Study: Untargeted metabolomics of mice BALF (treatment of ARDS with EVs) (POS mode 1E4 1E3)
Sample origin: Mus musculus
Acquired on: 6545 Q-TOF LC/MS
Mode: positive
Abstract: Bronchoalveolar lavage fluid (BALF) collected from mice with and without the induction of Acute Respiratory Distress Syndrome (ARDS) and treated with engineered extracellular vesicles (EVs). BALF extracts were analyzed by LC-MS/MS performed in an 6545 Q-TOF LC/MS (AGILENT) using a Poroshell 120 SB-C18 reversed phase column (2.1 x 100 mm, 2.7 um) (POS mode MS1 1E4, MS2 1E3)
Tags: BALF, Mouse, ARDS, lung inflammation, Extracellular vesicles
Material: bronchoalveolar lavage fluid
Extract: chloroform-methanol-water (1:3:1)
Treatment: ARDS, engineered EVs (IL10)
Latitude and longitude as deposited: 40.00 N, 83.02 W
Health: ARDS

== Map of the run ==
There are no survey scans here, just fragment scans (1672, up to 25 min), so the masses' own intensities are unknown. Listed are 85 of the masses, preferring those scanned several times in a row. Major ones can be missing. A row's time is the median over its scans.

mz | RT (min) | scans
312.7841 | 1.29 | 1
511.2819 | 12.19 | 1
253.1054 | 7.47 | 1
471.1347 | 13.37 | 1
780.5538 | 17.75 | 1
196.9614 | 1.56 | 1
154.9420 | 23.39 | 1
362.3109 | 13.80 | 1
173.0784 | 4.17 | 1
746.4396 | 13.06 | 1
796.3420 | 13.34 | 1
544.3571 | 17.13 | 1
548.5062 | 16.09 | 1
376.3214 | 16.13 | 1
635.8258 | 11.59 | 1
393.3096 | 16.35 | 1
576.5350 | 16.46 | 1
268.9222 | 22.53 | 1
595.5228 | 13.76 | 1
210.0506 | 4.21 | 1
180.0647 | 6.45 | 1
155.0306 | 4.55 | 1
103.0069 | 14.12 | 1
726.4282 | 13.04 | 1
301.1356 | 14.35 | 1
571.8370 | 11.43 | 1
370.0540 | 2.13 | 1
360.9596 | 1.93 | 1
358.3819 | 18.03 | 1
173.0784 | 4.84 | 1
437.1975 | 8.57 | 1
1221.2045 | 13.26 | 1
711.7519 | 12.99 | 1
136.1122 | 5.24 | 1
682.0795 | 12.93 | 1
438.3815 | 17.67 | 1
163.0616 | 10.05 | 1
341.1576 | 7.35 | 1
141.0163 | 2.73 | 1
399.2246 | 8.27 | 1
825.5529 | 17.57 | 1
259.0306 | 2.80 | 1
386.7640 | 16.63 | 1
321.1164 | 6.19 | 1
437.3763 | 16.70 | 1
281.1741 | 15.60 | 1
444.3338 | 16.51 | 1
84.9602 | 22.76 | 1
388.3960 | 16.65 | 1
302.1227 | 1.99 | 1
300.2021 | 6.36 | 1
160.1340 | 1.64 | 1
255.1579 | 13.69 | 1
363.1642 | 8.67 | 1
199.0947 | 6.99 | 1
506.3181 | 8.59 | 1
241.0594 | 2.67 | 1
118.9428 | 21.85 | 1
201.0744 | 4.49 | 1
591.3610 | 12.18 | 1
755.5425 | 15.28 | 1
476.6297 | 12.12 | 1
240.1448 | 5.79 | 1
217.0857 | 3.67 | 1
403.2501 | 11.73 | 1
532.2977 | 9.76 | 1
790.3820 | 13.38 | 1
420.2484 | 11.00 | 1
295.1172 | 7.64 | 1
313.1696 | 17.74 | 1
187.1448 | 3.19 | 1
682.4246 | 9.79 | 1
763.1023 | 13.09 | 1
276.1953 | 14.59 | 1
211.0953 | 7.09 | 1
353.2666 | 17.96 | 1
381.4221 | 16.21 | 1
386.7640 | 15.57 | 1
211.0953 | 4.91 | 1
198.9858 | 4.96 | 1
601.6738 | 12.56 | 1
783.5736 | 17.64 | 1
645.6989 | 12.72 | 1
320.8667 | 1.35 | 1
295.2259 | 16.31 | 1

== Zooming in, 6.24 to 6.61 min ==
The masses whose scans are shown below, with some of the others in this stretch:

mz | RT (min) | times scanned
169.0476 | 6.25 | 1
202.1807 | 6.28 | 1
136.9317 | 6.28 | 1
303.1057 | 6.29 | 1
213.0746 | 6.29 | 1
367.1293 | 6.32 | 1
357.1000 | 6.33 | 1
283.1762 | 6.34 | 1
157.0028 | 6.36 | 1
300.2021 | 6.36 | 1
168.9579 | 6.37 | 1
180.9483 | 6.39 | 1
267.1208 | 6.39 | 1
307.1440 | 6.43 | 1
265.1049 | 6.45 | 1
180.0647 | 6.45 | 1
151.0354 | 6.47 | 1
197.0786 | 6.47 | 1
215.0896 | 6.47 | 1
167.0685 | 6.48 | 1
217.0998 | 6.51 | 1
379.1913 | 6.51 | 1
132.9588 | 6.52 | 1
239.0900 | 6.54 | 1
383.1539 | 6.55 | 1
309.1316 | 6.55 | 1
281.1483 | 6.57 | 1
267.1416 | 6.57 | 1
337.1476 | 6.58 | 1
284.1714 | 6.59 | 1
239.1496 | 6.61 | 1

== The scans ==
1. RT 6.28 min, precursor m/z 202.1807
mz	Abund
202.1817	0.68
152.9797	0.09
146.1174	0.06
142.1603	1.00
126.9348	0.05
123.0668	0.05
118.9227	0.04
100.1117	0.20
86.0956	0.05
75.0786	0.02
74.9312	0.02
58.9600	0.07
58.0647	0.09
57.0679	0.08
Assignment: Likely formula C11H23NO2 ([M+H]+, ion C11H24NO2+). Confidence 0.95. Class: Carboxylic acids and derivatives.
Assigned peaks:
  58.0647 C3H8N+
  86.0956 C5H12N+
  100.1117 C6H14N+
  142.1603 C9H20N+ (loss of C2H4O2)
  146.1174 C7H16NO2+ (loss of C4H8)
  202.1817 C11H24NO2+ precursor

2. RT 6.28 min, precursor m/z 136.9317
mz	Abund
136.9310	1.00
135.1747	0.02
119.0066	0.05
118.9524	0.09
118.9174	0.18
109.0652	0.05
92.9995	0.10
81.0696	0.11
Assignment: Reads as inorganic or metal-containing ion. A better scan would help confirm this. Confidence 0.70.

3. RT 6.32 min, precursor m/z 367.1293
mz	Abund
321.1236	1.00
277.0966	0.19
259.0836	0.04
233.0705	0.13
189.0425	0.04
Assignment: Best formula C20H18N2O5 as [M+H]+; not identified further.
Assigned peaks:
  233.0705 C15H9N2O+
  277.0966 C17H13N2O2+ (loss of C3H6O3)
  321.1236 C19H17N2O3+ (loss of CH2O2)

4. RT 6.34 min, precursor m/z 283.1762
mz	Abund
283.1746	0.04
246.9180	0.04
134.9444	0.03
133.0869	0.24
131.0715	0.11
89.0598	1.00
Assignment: Likely Hexaethylene glycol, OCCOCCOCCOCCOCCOCCO (C12H26O7, [M+H]+). Confidence 0.81. Class: Organooxygen compounds.
Chance of each structure for C12H26O7 [M+H]+:
  0.81 Hexaethylene glycol, OCCOCCOCCOCCOCCOCCO
  0.19 something else
Assigned peaks:
  89.0598 C4H9O2+ from *CCOCCO
  131.0715 C6H11O3+
  133.0869 C6H13O3+ from *CCOCCOCCO
  283.1746 C12H27O7+ precursor

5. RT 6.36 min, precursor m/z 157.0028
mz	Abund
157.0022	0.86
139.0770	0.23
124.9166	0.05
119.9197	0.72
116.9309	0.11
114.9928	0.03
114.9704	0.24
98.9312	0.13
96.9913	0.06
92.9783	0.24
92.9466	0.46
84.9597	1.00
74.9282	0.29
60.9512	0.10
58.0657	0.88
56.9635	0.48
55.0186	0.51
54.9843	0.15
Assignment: Unknown.

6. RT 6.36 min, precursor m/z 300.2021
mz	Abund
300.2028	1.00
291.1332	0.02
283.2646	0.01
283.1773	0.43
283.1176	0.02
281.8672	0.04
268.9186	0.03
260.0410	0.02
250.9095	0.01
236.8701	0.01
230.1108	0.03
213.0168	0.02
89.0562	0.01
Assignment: Comes out with scan 4, and together they fit one molecule, C12H26O7, as [M+H]+ there and [M+NH4]+ here. Likely Hexaethylene glycol, OCCOCCOCCOCCOCCOCCO (C12H26O7, [M+NH4]+). Confidence 0.88. Class: Organooxygen compounds. A better scan would help confirm this.
Chance of each structure for C12H26O7 [M+NH4]+:
  0.88 Hexaethylene glycol, OCCOCCOCCOCCOCCOCCO
  0.12 something else
Assigned peaks:
  283.1773 C12H27O7+ (loss of NH3)
  300.2028 C12H30NO7+ precursor

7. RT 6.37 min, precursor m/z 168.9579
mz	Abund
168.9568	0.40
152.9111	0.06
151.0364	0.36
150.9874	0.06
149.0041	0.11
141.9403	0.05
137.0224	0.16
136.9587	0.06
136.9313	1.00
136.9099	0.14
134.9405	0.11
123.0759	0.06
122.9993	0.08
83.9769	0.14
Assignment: Reads as inorganic or metal-containing ion. A better scan would help confirm this. Confidence 0.78.

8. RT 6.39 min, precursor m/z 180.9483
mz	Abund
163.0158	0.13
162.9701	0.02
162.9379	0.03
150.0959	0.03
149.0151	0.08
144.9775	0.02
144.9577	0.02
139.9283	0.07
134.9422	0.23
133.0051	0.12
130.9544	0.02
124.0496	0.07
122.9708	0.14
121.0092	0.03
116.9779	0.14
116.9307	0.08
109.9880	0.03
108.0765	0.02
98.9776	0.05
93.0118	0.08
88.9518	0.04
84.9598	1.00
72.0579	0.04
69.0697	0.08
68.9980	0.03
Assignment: Reads as inorganic or metal-containing ion. Confidence 0.80.

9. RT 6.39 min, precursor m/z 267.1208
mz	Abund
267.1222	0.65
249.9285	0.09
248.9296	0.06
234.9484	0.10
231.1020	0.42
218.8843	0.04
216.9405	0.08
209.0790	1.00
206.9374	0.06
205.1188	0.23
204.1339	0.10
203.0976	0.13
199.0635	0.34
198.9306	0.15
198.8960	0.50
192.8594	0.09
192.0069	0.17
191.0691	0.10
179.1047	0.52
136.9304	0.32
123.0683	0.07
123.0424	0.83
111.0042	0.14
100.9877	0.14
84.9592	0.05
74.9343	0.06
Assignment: Best ion formula, uncertain: C12H20NaO5+.

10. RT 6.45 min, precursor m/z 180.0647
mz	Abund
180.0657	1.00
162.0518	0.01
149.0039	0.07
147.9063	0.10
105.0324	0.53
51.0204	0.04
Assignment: Composition C9H10NO3+; not identified further. A better scan would help confirm this.

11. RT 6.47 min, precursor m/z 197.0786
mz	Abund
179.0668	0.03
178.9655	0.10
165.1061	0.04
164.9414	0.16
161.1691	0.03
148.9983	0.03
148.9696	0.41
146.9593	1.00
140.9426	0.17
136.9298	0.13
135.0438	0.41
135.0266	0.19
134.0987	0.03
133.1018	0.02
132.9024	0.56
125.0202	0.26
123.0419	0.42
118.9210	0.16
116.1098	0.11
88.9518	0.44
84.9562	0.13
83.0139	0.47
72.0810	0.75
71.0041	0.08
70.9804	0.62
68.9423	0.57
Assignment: No confident match or formula.

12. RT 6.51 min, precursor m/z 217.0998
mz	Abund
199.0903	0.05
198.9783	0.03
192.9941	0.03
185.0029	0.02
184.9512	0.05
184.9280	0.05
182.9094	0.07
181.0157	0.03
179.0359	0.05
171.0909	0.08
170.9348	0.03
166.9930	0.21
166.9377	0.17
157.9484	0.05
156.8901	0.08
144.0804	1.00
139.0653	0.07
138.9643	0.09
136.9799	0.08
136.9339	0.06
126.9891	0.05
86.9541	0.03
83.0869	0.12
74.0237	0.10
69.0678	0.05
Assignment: Likely formula C12H12N2O2 ([M+H]+, ion C12H13N2O2+). A better scan would help confirm this. Confidence 0.78.
Assigned peaks:
  74.0237 C2H4NO2+
  144.0804 C10H10N+ (loss of C2H3NO2)
  171.0909 C11H11N2+ (loss of CH2O2)

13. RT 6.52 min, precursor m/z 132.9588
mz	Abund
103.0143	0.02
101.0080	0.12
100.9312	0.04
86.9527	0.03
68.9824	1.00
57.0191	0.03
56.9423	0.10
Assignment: Reads as inorganic or metal-containing ion. Confidence 0.80.

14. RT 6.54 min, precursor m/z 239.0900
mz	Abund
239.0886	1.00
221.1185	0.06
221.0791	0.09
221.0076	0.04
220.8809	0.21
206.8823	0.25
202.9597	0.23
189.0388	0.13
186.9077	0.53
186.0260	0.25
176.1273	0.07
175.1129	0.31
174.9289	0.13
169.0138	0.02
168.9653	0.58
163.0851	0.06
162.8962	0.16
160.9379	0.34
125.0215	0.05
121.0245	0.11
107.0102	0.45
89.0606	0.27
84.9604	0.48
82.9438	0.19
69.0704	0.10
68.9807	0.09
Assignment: Best ion formula, uncertain: C10H16NaO5+. This spectrum alone may not be enough to confirm it. Much of the strong signal is not assigned to this ion.

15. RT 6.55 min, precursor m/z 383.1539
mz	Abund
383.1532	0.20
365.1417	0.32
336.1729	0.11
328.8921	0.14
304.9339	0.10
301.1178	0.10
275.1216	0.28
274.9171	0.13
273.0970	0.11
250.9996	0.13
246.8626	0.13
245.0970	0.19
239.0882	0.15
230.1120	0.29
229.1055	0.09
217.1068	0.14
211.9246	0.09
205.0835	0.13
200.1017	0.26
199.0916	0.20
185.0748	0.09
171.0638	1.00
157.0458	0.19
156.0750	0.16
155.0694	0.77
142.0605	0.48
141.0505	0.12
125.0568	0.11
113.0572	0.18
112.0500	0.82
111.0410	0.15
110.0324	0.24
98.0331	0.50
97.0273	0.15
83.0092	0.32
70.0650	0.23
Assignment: Losses from the precursor: H2O to 365.1417.

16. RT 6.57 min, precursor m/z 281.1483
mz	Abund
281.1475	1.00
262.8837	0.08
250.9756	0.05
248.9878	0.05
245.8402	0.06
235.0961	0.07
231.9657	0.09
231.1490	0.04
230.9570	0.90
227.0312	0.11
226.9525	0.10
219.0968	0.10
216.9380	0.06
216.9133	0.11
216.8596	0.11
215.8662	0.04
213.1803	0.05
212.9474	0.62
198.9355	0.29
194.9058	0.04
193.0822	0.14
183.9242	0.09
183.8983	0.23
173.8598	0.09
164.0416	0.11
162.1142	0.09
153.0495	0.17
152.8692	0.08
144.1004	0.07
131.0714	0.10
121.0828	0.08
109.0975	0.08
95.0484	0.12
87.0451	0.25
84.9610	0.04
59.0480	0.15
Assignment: Unassigned.

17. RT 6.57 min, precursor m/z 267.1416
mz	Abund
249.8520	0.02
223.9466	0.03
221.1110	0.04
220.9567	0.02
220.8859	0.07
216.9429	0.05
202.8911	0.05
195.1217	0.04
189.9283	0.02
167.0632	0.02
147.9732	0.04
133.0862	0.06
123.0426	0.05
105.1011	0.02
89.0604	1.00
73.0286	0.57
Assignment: Formula candidates: C15H23O2S+ 0.20.

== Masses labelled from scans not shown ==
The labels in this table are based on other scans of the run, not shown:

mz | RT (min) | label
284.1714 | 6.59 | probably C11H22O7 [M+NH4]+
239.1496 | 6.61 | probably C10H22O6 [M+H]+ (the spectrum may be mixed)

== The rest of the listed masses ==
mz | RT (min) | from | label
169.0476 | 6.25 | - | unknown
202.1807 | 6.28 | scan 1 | probably C11H23NO2 [M+H]+
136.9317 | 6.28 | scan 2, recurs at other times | probably an inorganic or metal-containing ion (perhaps background, or a peak's tail)
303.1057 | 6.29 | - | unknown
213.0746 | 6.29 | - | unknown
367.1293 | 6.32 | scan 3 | probably C20H18N2O5 [M+H]+
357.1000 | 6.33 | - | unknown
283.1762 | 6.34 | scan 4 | likely Hexaethylene glycol, C12H26O7 [M+H]+, usually a lab contaminant
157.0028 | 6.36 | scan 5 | unknown
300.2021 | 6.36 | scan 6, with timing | probably [M+NH4]+ of the molecule that gives 283.1762 (likely Hexaethylene glycol), usually a lab contaminant
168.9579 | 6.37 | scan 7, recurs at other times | probably an inorganic or metal-containing ion (perhaps background, or a peak's tail)
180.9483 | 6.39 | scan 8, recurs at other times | probably an inorganic or metal-containing ion (perhaps background, or a peak's tail)
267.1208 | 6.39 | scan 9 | tentatively C12H20NaO5+
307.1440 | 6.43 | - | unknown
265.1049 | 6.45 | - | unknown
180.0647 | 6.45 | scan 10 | probably C9H10NO3+
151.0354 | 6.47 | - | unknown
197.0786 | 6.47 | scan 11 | unknown
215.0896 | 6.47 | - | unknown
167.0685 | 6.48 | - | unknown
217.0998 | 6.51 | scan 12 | probably C12H12N2O2 [M+H]+
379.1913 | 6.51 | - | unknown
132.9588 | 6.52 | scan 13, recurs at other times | probably an inorganic or metal-containing ion (perhaps background, or a peak's tail)
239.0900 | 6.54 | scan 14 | tentatively C10H16NaO5+ (the spectrum may be mixed)
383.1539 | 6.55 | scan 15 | unknown
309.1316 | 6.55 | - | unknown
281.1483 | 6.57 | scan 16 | unknown
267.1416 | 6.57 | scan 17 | unknown
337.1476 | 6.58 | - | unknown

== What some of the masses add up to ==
- At 6.34 min, 2 masses probably come from one molecule, likely Hexaethylene glycol (C12H26O7), usually a lab contaminant: 283.1762 [M+H]+ and 300.2021 [M+NH4]+.